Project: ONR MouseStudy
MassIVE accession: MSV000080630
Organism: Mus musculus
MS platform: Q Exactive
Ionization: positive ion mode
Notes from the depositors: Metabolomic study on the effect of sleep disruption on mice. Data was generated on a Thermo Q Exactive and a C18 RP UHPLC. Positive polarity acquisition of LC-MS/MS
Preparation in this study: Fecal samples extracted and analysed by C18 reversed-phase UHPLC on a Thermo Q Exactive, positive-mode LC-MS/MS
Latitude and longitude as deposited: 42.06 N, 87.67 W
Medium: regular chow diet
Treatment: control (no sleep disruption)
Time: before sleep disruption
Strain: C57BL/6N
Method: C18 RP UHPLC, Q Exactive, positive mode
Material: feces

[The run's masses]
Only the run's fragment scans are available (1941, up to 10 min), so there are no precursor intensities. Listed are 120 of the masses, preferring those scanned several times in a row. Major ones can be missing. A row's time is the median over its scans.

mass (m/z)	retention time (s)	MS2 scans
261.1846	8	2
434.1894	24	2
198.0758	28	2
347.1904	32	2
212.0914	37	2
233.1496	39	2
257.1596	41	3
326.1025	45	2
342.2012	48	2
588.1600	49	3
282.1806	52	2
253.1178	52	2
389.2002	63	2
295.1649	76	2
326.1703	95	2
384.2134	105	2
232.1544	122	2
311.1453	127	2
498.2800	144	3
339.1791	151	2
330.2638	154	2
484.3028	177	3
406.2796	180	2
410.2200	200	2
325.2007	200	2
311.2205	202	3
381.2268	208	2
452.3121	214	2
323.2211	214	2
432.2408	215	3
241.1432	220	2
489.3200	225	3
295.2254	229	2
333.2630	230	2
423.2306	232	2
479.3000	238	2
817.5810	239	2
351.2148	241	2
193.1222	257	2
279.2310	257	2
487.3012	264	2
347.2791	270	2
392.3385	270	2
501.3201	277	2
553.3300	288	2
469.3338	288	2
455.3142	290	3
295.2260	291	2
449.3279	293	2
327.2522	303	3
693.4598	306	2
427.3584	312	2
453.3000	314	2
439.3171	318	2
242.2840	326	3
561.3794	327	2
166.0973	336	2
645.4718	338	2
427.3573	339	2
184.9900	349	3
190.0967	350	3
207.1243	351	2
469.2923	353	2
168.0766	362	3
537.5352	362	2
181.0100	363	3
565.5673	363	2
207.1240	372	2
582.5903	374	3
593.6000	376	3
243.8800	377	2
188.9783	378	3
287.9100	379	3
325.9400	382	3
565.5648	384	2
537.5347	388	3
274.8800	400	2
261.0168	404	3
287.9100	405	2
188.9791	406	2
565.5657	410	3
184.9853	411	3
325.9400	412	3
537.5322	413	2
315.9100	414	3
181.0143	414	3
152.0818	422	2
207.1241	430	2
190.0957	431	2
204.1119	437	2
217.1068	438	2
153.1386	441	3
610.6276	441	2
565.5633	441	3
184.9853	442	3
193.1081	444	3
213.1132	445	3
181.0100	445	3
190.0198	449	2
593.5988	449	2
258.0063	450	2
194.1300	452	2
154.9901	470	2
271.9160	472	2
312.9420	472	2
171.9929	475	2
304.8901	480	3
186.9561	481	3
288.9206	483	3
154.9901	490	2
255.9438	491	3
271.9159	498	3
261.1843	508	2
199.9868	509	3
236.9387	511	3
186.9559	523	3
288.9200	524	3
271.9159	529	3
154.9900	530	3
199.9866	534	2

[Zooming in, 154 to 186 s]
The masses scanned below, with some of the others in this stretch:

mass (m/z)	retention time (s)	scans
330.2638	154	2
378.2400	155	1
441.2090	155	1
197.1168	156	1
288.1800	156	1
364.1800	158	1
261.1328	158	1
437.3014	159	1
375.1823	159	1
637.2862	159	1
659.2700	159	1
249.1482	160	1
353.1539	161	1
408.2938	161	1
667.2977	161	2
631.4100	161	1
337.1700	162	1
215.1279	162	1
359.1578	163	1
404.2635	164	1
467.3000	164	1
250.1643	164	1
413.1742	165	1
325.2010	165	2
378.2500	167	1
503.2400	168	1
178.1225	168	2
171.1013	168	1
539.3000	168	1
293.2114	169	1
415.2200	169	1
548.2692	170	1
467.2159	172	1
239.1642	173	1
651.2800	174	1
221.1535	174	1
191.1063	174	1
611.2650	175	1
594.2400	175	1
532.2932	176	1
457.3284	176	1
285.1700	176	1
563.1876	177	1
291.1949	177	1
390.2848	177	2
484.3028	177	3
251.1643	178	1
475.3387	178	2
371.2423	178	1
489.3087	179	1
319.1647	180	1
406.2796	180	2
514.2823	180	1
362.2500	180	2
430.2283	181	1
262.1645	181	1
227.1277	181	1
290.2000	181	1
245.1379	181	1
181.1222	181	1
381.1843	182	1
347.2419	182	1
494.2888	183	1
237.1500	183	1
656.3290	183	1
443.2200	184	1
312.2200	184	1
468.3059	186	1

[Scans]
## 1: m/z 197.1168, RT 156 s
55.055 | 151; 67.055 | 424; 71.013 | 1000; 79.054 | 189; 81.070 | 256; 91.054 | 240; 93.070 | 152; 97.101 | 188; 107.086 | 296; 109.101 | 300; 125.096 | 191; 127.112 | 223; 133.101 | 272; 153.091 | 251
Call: The ion is C11H17O3+.
Fragment ions: 55.055 C4H7+; 67.055 C5H7+; 71.013 C3H3O2+; 79.054 C6H7+; 81.070 C6H9+; 91.054 C7H7+; 93.070 C7H9+; 97.101 C7H13+; 107.086 C8H11+ (C3H6O3 lost); 109.101 C8H13+ (C3H4O3 lost); 125.096 C8H13O+ (C3H4O2 lost); 127.112 C8H15O+ (C3H2O2 lost); 153.091 C9H13O2+ (C2H4O lost)

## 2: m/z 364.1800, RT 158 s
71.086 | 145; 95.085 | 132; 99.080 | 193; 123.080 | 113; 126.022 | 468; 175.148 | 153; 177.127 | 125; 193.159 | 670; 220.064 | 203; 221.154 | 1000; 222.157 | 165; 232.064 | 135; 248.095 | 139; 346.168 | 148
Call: Ion C16H30NO6S+, likely [M+H]+ of C16H29NO6S; structure open. Likely class: Fatty Acyls.
Structure candidates for C16H29NO6S [M+H]+, most likely first: CCCCCC(=O)CCC(=O)CCCCC(=O)NCCS(=O)(=O)O (in silico), p=0.15; CCCCCC(=O)CCCC(=O)CCCC(=O)NCCS(=O)(=O)O (in silico), p=0.03; other, p=0.82
Fragment ions: 71.086 C5H11+; 95.085 C7H11+; 99.080 C6H11O+; 123.080 C8H11O+; 126.022 C2H8NO3S+; 175.148 C13H19+; 177.127 C12H17O+; 193.159 C13H21O+; 220.064 C8H14NO4S+; 221.154 C14H21O2+; 232.064 C9H14NO4S+; 248.095 C10H18NO4S+; 346.168 C16H28NO5S+ (H2O lost)

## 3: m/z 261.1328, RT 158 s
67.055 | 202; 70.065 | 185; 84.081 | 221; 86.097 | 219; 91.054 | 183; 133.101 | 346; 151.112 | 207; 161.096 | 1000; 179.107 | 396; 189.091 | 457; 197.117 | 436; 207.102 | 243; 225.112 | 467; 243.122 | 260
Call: Formula C12H20O6 ([M+H]+), rings plus double bonds: 3. No structure assigned.
Fragment ions: 67.055 C5H7+; 91.054 C7H7+; 151.112 C10H15O+; 161.096 C11H13O+; 179.107 C11H15O2+; 189.091 C12H13O2+; 197.117 C11H17O3+ (CH2O2 + H2O lost); 207.102 C12H15O3+ (3 H2O lost); 225.112 C12H17O4+ (2 H2O lost); 243.122 C12H19O5+ (H2O lost)

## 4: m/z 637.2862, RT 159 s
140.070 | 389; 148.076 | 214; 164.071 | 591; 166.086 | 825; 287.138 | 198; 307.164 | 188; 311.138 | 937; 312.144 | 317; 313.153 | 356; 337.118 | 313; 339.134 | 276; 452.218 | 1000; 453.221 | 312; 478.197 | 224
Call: Ion C33H41N4O9+, likely [M+H]+ of C33H40N4O9; structure open. Likely class: Tetrapyrroles and derivatives.
Structure candidates for C33H40N4O9 [M+H]+, most likely first: CC1=C(CCC(=O)O)C(=Cc2[nH]c(CC3NC(=O)C(C(O)CO)=C3C)c(C)c2CCC(=O)O)N=C1C=C1NC(=O)C(C)=C1CCO (in silico), p=0.06; Cc1c(C=O)[nH]c(Cc2[nH]c3c(c2C)C(=O)C(C(=O)O)C3c2[nH]c(CC3NC(=O)C(CO)C3C)c(C)c2CCC(=O)O)c1CCO (in silico), p=0.05; other, p=0.89
Fragment ions: 140.070 C7H10NO2+; 148.076 C9H10NO+; 164.071 C9H10NO2+; 166.086 C9H12NO2+; 287.138 C16H19N2O3+; 307.164 C16H23N2O4+; 311.138 C18H19N2O3+; 313.153 C18H21N2O3+; 337.118 C19H17N2O4+; 339.134 C19H19N2O4+; 452.218 C25H30N3O5+; 478.197 C26H28N3O6+

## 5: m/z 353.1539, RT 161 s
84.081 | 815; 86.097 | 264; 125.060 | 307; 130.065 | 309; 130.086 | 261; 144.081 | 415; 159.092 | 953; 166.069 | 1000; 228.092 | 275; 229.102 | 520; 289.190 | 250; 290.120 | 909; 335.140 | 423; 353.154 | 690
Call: By mass alone: 144.081 C10H10N+, 130.065 C9H8N+, 86.097 C5H12N+, 84.081 C5H10N+. Commonly read as 130.065 (indole methylene), 86.097 (leucine or isoleucine immonium), 84.081 (lysine or pipecolate immonium), though other structures fit. Formula candidates: C17H25N2O4S+ 0.10. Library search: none.

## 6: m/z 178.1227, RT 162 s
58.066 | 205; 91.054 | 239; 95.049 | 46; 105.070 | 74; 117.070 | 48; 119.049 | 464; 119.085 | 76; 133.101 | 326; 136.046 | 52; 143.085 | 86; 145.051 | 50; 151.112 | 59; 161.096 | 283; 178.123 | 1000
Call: The ion is C11H16NO+.
Structure candidates for C11H16NO [M]+, most likely first: (3-formylphenyl)methyl-trimethylazanium, C[N+](C)(C)Cc1cccc(C=O)c1, p=0.08; (2-formylphenyl)methyl-trimethylazanium, C[N+](C)(C)Cc1ccccc1C=O, p=0.05; other, p=0.87
Fragment ions: 58.066 C3H8N+; 91.054 C7H7+ (C4H9NO lost); 95.049 C6H7O+ (C5H9N lost); 105.070 C8H9+ (C3H7NO lost); 117.070 C9H9+ (C2H7NO lost); 119.049 C8H7O+ (C3H9N lost); 119.085 C9H11+ (C2H5NO lost); 143.085 C11H11+ (H2O + NH3 lost); 151.112 C10H15O+ (HCN lost); 161.096 C11H13O+ (NH3 lost); 178.123 C11H16NO+ precursor

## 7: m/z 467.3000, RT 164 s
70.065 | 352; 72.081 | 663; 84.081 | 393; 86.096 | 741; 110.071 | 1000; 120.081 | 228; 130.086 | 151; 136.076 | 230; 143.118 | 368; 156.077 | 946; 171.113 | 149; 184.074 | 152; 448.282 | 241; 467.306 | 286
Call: By mass alone: 120.081 C8H10N+, 86.096 C5H12N+, 84.081 C5H10N+, 72.081 C4H10N+, 70.065 C4H8N+. Commonly read as 120.081 (phenylalanine immonium), 84.081 (lysine or pipecolate immonium), 70.065 (proline immonium), though other structures fit. No confident formula. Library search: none.

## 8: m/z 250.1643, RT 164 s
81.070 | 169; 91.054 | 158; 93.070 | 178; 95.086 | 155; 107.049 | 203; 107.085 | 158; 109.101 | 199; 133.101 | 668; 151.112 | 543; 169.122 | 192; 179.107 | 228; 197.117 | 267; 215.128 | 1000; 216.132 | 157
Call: Ion C11H24NO5+, likely [M+NH4]+ of C11H20O5; structure open.
Fragment ions: 81.070 C6H9+; 91.054 C7H7+; 93.070 C7H9+; 95.086 C7H11+; 107.049 C7H7O+; 107.085 C8H11+; 109.101 C8H13+; 151.112 C10H15O+; 169.122 C10H17O2+; 179.107 C11H15O2+; 197.117 C11H17O3+ (2 H2O + NH3 lost); 215.128 C11H19O4+ (H2O + NH3 lost)

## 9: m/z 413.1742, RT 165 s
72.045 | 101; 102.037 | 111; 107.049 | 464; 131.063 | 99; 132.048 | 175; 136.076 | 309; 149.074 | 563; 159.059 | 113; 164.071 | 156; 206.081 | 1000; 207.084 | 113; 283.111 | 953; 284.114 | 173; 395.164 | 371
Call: Ion C19H29N2O6S+, likely [M+H]+ of C19H28N2O6S; structure open. Likely class: Carboxylic acids and derivatives.
Structure candidates for C19H28N2O6S [M+H]+, most likely first: CC(C)(CO)C(O)C(=O)NCCC(=O)NCCSC(=O)Cc1ccc(O)cc1 (in silico), p=0.18; other, p=0.82
Fragment ions: 72.045 C3H6NO+; 102.037 C4H8NS+; 107.049 C7H7O+; 131.063 C5H11N2S+; 132.048 C5H10NOS+; 136.076 C8H10NO+; 149.074 C5H13N2OS+; 159.059 C6H11N2OS+; 164.071 C9H10NO2+; 206.081 C11H12NO3+; 283.111 C13H19N2O3S+; 395.164 C19H27N2O5S+ (H2O lost)

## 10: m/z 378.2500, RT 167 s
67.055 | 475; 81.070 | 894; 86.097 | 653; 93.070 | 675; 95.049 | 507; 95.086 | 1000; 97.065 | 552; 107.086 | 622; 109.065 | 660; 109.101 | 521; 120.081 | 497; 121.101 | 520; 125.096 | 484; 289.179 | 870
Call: The ion is C18H36NO7+.
Fragment ions: 67.055 C5H7+; 81.070 C6H9+; 93.070 C7H9+; 95.049 C6H7O+; 95.086 C7H11+; 97.065 C6H9O+; 107.086 C8H11+; 109.065 C7H9O+; 109.101 C8H13+; 125.096 C8H13O+; 289.179 C18H25O3+

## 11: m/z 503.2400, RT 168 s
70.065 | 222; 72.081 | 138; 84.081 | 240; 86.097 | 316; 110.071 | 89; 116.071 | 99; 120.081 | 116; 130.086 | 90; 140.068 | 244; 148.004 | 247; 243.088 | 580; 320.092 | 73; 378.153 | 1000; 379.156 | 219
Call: Best ion formula, uncertain: C21H40N2NaO8S+. This ion alone may not settle the call.
Fragment ions: 70.065 C4H8N+; 72.081 C4H10N+; 84.081 C5H10N+; 86.097 C5H12N+; 116.071 C5H10NO2+; 120.081 C8H10N+; 130.086 C6H12NO2+; 140.068 C5H11NNaO2+; 378.153 C14H29NNaO7S+

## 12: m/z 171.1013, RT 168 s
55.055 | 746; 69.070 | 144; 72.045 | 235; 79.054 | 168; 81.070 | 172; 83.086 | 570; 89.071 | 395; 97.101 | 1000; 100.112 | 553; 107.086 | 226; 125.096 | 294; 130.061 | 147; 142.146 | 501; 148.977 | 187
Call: Ion C9H15O3+, likely [M+H]+ of C9H14O3; structure open.
Fragment ions: 55.055 C4H7+; 69.070 C5H9+; 79.054 C6H7+ (C3H8O3 lost); 81.070 C6H9+ (C3H6O3 lost); 83.086 C6H11+ (C3H4O3 lost); 97.101 C7H13+ (C2H2O3 lost); 107.086 C8H11+ (CH2O2 + H2O lost); 125.096 C8H13O+ (CH2O2 lost)

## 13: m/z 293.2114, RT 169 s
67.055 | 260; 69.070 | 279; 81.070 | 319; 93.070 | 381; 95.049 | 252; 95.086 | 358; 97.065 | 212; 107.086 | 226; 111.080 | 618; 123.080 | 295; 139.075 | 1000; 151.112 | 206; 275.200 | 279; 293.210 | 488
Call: Level 4: C18H29O3+.
Fragment ions: 67.055 C5H7+; 69.070 C5H9+; 81.070 C6H9+; 93.070 C7H9+; 95.049 C6H7O+; 95.086 C7H11+; 97.065 C6H9O+; 107.086 C8H11+; 111.080 C7H11O+; 123.080 C8H11O+; 139.075 C8H11O2+; 151.112 C10H15O+; 275.200 C18H27O2+ (H2O lost); 293.210 C18H29O3+ precursor

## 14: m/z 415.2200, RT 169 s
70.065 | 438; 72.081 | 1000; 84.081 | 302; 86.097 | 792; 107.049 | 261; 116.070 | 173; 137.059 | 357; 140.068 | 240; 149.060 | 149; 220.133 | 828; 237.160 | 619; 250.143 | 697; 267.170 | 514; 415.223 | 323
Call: Ion C23H31N2O5+, likely [M+H]+ of C23H30N2O5; structure open.
Structure candidates for C23H30N2O5 [M+H]+, most likely first: COc1cc(CCC(=O)NCCCCNC(=O)CCc2ccc(O)cc2)ccc1O (in silico), p=0.14; other, p=0.86
Fragment ions: 70.065 C4H8N+; 72.081 C4H10N+; 84.081 C5H10N+; 86.097 C5H12N+; 107.049 C7H7O+; 116.070 C5H10NO2+; 137.059 C8H9O2+; 149.060 C9H9O2+; 220.133 C13H18NO2+; 237.160 C13H21N2O2+; 250.143 C14H20NO3+; 267.170 C14H23N2O3+; 415.223 C23H31N2O5+ precursor

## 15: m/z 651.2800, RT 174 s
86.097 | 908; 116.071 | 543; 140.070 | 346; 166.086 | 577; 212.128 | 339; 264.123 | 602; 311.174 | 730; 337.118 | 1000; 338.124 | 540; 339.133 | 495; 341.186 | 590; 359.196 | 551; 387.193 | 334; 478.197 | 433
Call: By mass alone: 116.071 C5H10NO2+, 86.097 C5H12N+. Commonly read as 86.097 (leucine or isoleucine immonium), though other structures fit. No confident formula. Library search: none.

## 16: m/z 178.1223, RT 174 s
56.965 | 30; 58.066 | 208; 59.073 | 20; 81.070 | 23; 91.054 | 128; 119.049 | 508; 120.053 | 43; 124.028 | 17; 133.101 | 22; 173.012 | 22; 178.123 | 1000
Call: The ion is C11H16NO+.
Structure candidates for C11H16NO [M]+, most likely first: (3-formylphenyl)methyl-trimethylazanium, C[N+](C)(C)Cc1cccc(C=O)c1, p=0.34; (2-formylphenyl)methyl-trimethylazanium, C[N+](C)(C)Cc1ccccc1C=O, p=0.27; trimethyl(phenacyl)azanium, C[N+](C)(C)CC(=O)c1ccccc1, p=0.16; (4-formylphenyl)methyl-trimethylazanium, C[N+](C)(C)Cc1ccc(C=O)cc1, p=0.04; other, p=0.19
Fragment ions: 58.066 C3H8N+; 81.070 C6H9+ (C5H7NO lost); 91.054 C7H7+ (C4H9NO lost); 119.049 C8H7O+ (C3H9N lost); 178.123 C11H16NO+ precursor

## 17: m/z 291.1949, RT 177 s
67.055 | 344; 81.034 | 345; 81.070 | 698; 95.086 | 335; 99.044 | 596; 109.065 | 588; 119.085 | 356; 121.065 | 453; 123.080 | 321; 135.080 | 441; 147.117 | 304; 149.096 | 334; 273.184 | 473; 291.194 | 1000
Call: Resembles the [M+H-H2O]+ spectrum of FA 18:3;O2 (m/z 293.2111); the precursor differs by -H2. Ion formula C18H27O3+. The link is tentative.
Fragment ions: 67.055 C5H7+; 81.034 C5H5O+; 81.070 C6H9+; 95.086 C7H11+; 109.065 C7H9O+; 119.085 C9H11+; 121.065 C8H9O+; 123.080 C8H11O+; 135.080 C9H11O+; 147.117 C11H15+; 149.096 C10H13O+; 273.184 C18H25O2+ (H2O lost); 291.194 C18H27O3+ precursor

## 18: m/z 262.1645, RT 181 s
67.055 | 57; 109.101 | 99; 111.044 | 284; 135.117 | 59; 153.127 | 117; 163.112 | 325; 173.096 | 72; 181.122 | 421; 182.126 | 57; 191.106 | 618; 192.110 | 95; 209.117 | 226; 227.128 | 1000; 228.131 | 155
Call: Ion C12H24NO5+, likely [M+NH4]+ of C12H20O5; structure open.
Fragment ions: 67.055 C5H7+; 109.101 C8H13+; 111.044 C6H7O2+; 135.117 C10H15+; 153.127 C10H17O+; 163.112 C11H15O+; 173.096 C12H13O+; 181.122 C11H17O2+; 191.106 C12H15O2+; 209.117 C12H17O3+ (2 H2O + NH3 lost); 227.128 C12H19O4+ (H2O + NH3 lost)

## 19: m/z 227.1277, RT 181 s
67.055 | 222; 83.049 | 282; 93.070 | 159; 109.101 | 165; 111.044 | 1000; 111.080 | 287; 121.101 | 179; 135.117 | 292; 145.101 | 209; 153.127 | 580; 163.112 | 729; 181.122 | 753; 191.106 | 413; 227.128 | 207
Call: Elutes with scan 18, and together they fit one molecule, C12H20O5, as [M+NH4]+ there and [M+H-H2O]+ here. That would make the ion C12H19O4+.
Fragment ions: 67.055 C5H7+; 83.049 C5H7O+; 93.070 C7H9+; 109.101 C8H13+; 111.044 C6H7O2+; 111.080 C7H11O+; 135.117 C10H15+ (C2H4O4 lost); 145.101 C11H13+; 153.127 C10H17O+ (C2H2O3 lost); 163.112 C11H15O+ (CH2O2 + H2O lost); 181.122 C11H17O2+ (CH2O2 lost); 191.106 C12H15O2+ (2 H2O lost); 227.128 C12H19O4+ precursor

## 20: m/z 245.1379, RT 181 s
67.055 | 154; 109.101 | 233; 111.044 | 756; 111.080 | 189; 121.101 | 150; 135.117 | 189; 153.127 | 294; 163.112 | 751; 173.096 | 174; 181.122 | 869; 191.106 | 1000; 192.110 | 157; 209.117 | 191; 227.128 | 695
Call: Appears at about the same time as scan 18, and together they fit one molecule, C12H20O5, as [M+NH4]+ there and [M+H]+ here. That would make the ion C12H21O5+.
Structure candidates for C12H20O5 [M+H]+, most likely first: 4-Oxododecanedioic acid, O=C(O)CCCCCCCC(=O)CCC(=O)O, p=0.18; other, p=0.82
Fragment ions: 67.055 C5H7+; 109.101 C8H13+; 111.044 C6H7O2+; 111.080 C7H11O+; 135.117 C10H15+; 153.127 C10H17O+ (C2H4O4 lost); 163.112 C11H15O+; 173.096 C12H13O+; 181.122 C11H17O2+ (CH2O2 + H2O lost); 191.106 C12H15O2+ (3 H2O lost); 209.117 C12H17O3+ (2 H2O lost); 227.128 C12H19O4+ (H2O lost)

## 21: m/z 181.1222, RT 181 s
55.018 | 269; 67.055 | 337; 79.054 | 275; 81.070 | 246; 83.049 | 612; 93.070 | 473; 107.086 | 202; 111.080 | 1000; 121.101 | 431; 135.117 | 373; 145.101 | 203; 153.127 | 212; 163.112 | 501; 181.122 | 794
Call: The ion is C11H17O2+.
Fragment ions: 55.018 C3H3O+; 67.055 C5H7+; 79.054 C6H7+; 81.070 C6H9+; 83.049 C5H7O+ (C6H10O lost); 93.070 C7H9+ (C4H8O2 lost); 107.086 C8H11+ (C3H6O2 lost); 111.080 C7H11O+ (C4H6O lost); 135.117 C10H15+ (CH2O2 lost); 145.101 C11H13+ (2 H2O lost); 153.127 C10H17O+ (CO lost); 163.112 C11H15O+ (H2O lost); 181.122 C11H17O2+ precursor

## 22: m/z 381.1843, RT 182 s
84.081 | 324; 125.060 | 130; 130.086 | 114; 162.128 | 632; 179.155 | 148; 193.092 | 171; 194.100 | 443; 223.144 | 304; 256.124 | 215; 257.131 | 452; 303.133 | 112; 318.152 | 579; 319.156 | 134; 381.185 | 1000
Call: By mass alone: 162.128 C11H16N+, 84.081 C5H10N+. Commonly read as 84.081 (lysine or pipecolate immonium), though other structures fit. Formula candidates: C19H29N2O4S+ 0.19. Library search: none.

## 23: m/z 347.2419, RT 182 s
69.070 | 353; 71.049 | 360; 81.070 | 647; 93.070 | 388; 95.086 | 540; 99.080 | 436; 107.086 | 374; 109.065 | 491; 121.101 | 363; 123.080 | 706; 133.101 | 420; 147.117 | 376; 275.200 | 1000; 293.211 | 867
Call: Ion C18H35O6+, likely [M+H]+ of C18H34O6; structure open. Likely class: Fatty Acyls.
Fragment ions: 69.070 C5H9+; 71.049 C4H7O+; 81.070 C6H9+; 93.070 C7H9+; 95.086 C7H11+; 99.080 C6H11O+; 107.086 C8H11+; 109.065 C7H9O+; 123.080 C8H11O+; 147.117 C11H15+; 275.200 C18H27O2+; 293.211 C18H29O3+ (3 H2O lost)

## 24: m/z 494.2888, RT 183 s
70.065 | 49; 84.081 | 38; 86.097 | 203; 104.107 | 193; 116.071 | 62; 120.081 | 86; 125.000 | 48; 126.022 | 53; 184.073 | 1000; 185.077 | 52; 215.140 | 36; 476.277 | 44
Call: Ion C23H45NO8P+, likely [M+H]+ of C23H44NO8P; structure open. Likely class: Glycerophospholipids.
Fragment ions: 70.065 C4H8N+; 86.097 C5H12N+; 104.107 C5H14NO+; 116.071 C5H10NO2+; 120.081 C8H10N+; 125.000 C2H6O4P+; 184.073 C5H15NO4P+; 476.277 C23H43NO7P+ (H2O lost)

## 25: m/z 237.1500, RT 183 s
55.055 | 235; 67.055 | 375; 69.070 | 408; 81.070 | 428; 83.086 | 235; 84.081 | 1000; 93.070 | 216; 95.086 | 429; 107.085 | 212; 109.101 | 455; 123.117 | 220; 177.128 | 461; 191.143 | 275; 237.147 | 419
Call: By mass alone: 123.117 C9H15+, 109.101 C8H13+, 107.085 C8H11+, 95.086 C7H11+, 93.070 C7H9+, 83.086 C6H11+, 81.070 C6H9+, 69.070 C5H9+, 67.055 C5H7+, 55.055 C4H7+. No confident formula. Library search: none.

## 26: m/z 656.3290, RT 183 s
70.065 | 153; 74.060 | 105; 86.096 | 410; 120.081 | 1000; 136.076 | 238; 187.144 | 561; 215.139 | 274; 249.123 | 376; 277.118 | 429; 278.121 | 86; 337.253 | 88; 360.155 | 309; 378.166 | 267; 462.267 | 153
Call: Ion C33H46N5O9+, likely [M+H]+ of C33H45N5O9; structure open. Likely class: Carboxylic acids and derivatives.
Structure candidates for C33H45N5O9 [M+H]+, most likely first: CCC(C)C(NC(=O)C(NC(=O)C(CCC(=O)O)NC(=O)C(N)Cc1ccccc1)C(C)O)C(=O)NC(Cc1ccccc1)C(=O)O (in silico), p=0.07; CC(C)CC(NC(=O)C(NC(=O)C(CCC(=O)O)NC(=O)C(N)Cc1ccccc1)C(C)O)C(=O)NC(Cc1ccccc1)C(=O)O (in silico), p=0.06; other, p=0.87
Fragment ions: 70.065 C4H8N+; 74.060 C3H8NO+; 86.096 C5H12N+; 120.081 C8H10N+; 136.076 C8H10NO+; 187.144 C9H19N2O2+; 215.139 C10H19N2O3+; 249.123 C13H17N2O3+; 277.118 C14H17N2O4+; 337.253 C24H33O+; 360.155 C18H22N3O5+; 378.166 C18H24N3O6+

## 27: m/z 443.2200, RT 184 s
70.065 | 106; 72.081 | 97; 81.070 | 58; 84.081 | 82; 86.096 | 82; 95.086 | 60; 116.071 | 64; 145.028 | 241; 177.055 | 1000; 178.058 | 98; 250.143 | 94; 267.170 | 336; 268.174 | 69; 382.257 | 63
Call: The ion is C24H31N2O6+. Likely class: Cinnamic acids and derivatives.
Fragment ions: 70.065 C4H8N+; 72.081 C4H10N+; 81.070 C6H9+; 84.081 C5H10N+; 86.096 C5H12N+; 95.086 C7H11+; 116.071 C5H10NO2+; 145.028 C9H5O2+; 177.055 C10H9O3+; 250.143 C14H20NO3+; 267.170 C14H23N2O3+

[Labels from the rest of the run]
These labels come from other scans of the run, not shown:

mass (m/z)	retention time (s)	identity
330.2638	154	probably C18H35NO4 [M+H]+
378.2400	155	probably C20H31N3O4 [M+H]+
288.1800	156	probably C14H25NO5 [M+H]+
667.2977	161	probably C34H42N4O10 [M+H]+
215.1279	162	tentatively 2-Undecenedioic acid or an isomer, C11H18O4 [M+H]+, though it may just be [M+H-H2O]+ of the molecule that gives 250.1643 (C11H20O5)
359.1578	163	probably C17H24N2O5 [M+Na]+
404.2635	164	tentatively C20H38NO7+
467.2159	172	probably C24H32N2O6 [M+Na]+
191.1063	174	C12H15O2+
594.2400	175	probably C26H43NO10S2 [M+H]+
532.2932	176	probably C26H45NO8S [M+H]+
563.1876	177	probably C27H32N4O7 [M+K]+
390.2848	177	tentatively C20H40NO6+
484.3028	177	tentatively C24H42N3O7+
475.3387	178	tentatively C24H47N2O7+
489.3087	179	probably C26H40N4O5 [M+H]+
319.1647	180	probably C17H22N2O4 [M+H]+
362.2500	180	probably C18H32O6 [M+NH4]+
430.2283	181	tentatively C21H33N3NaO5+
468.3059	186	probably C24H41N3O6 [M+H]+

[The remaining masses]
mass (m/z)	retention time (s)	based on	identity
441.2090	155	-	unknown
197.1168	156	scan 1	C11H17O3+
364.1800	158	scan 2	probably C16H29NO6S [M+H]+
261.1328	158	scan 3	probably C12H20O6 [M+H]+
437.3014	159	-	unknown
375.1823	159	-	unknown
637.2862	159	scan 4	probably C33H40N4O9 [M+H]+
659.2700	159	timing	probably [M+Na]+ of the molecule that gives 637.2862 (C33H40N4O9)
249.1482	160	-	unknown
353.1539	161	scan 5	unknown
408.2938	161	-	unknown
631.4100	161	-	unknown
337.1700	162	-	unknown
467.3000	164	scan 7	unknown
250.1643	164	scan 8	probably C11H20O5 [M+NH4]+
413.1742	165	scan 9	probably C19H28N2O6S [M+H]+
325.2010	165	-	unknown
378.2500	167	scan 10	C18H36NO7+
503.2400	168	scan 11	tentatively C21H40N2NaO8S+
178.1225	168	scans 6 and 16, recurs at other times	C11H16NO+ (perhaps background, or a peak's tail)
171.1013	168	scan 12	probably C9H14O3 [M+H]+
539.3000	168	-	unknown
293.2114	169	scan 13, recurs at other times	C18H29O3+ (perhaps background, or a peak's tail)
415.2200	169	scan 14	probably C23H30N2O5 [M+H]+
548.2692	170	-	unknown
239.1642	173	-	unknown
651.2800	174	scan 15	unknown
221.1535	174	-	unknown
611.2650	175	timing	probably [M+NH4]+ of the molecule that gives 594.2400 (C26H43NO10S2)
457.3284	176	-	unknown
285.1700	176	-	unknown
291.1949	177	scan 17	C18H27O3+
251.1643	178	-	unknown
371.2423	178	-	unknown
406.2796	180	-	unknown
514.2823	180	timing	probably [M+H-H2O]+ of the molecule that gives 532.2932 (C26H45NO8S)
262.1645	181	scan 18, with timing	probably [M+NH4]+ of the molecule that gives 245.1379 (C12H20O5)
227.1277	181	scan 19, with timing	probably [M+H-H2O]+ of the molecule that gives 245.1379 (C12H20O5)
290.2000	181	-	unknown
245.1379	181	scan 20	probably C12H20O5 [M+H]+
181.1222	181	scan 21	C11H17O2+
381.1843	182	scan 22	unknown
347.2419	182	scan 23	probably C18H34O6 [M+H]+
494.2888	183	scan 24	probably C23H44NO8P [M+H]+
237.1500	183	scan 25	unknown
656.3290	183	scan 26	probably C33H45N5O9 [M+H]+
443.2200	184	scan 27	C24H31N2O6+
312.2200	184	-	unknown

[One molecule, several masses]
- At 159 s, 2 masses probably come from one molecule, C33H40N4O9: 637.2862 [M+H]+ and 659.2700 [M+Na]+.
- At 175 s, 2 masses probably come from one molecule, C26H43NO10S2: 594.2400 [M+H]+ and 611.2650 [M+NH4]+.
- At 176 s, 2 masses probably come from one molecule, C26H45NO8S: 532.2932 [M+H]+ and 514.2823 [M+H-H2O]+.
- At 181 s, 3 masses probably come from one molecule, C12H20O5: 245.1379 [M+H]+, 262.1645 [M+NH4]+ and 227.1277 [M+H-H2O]+.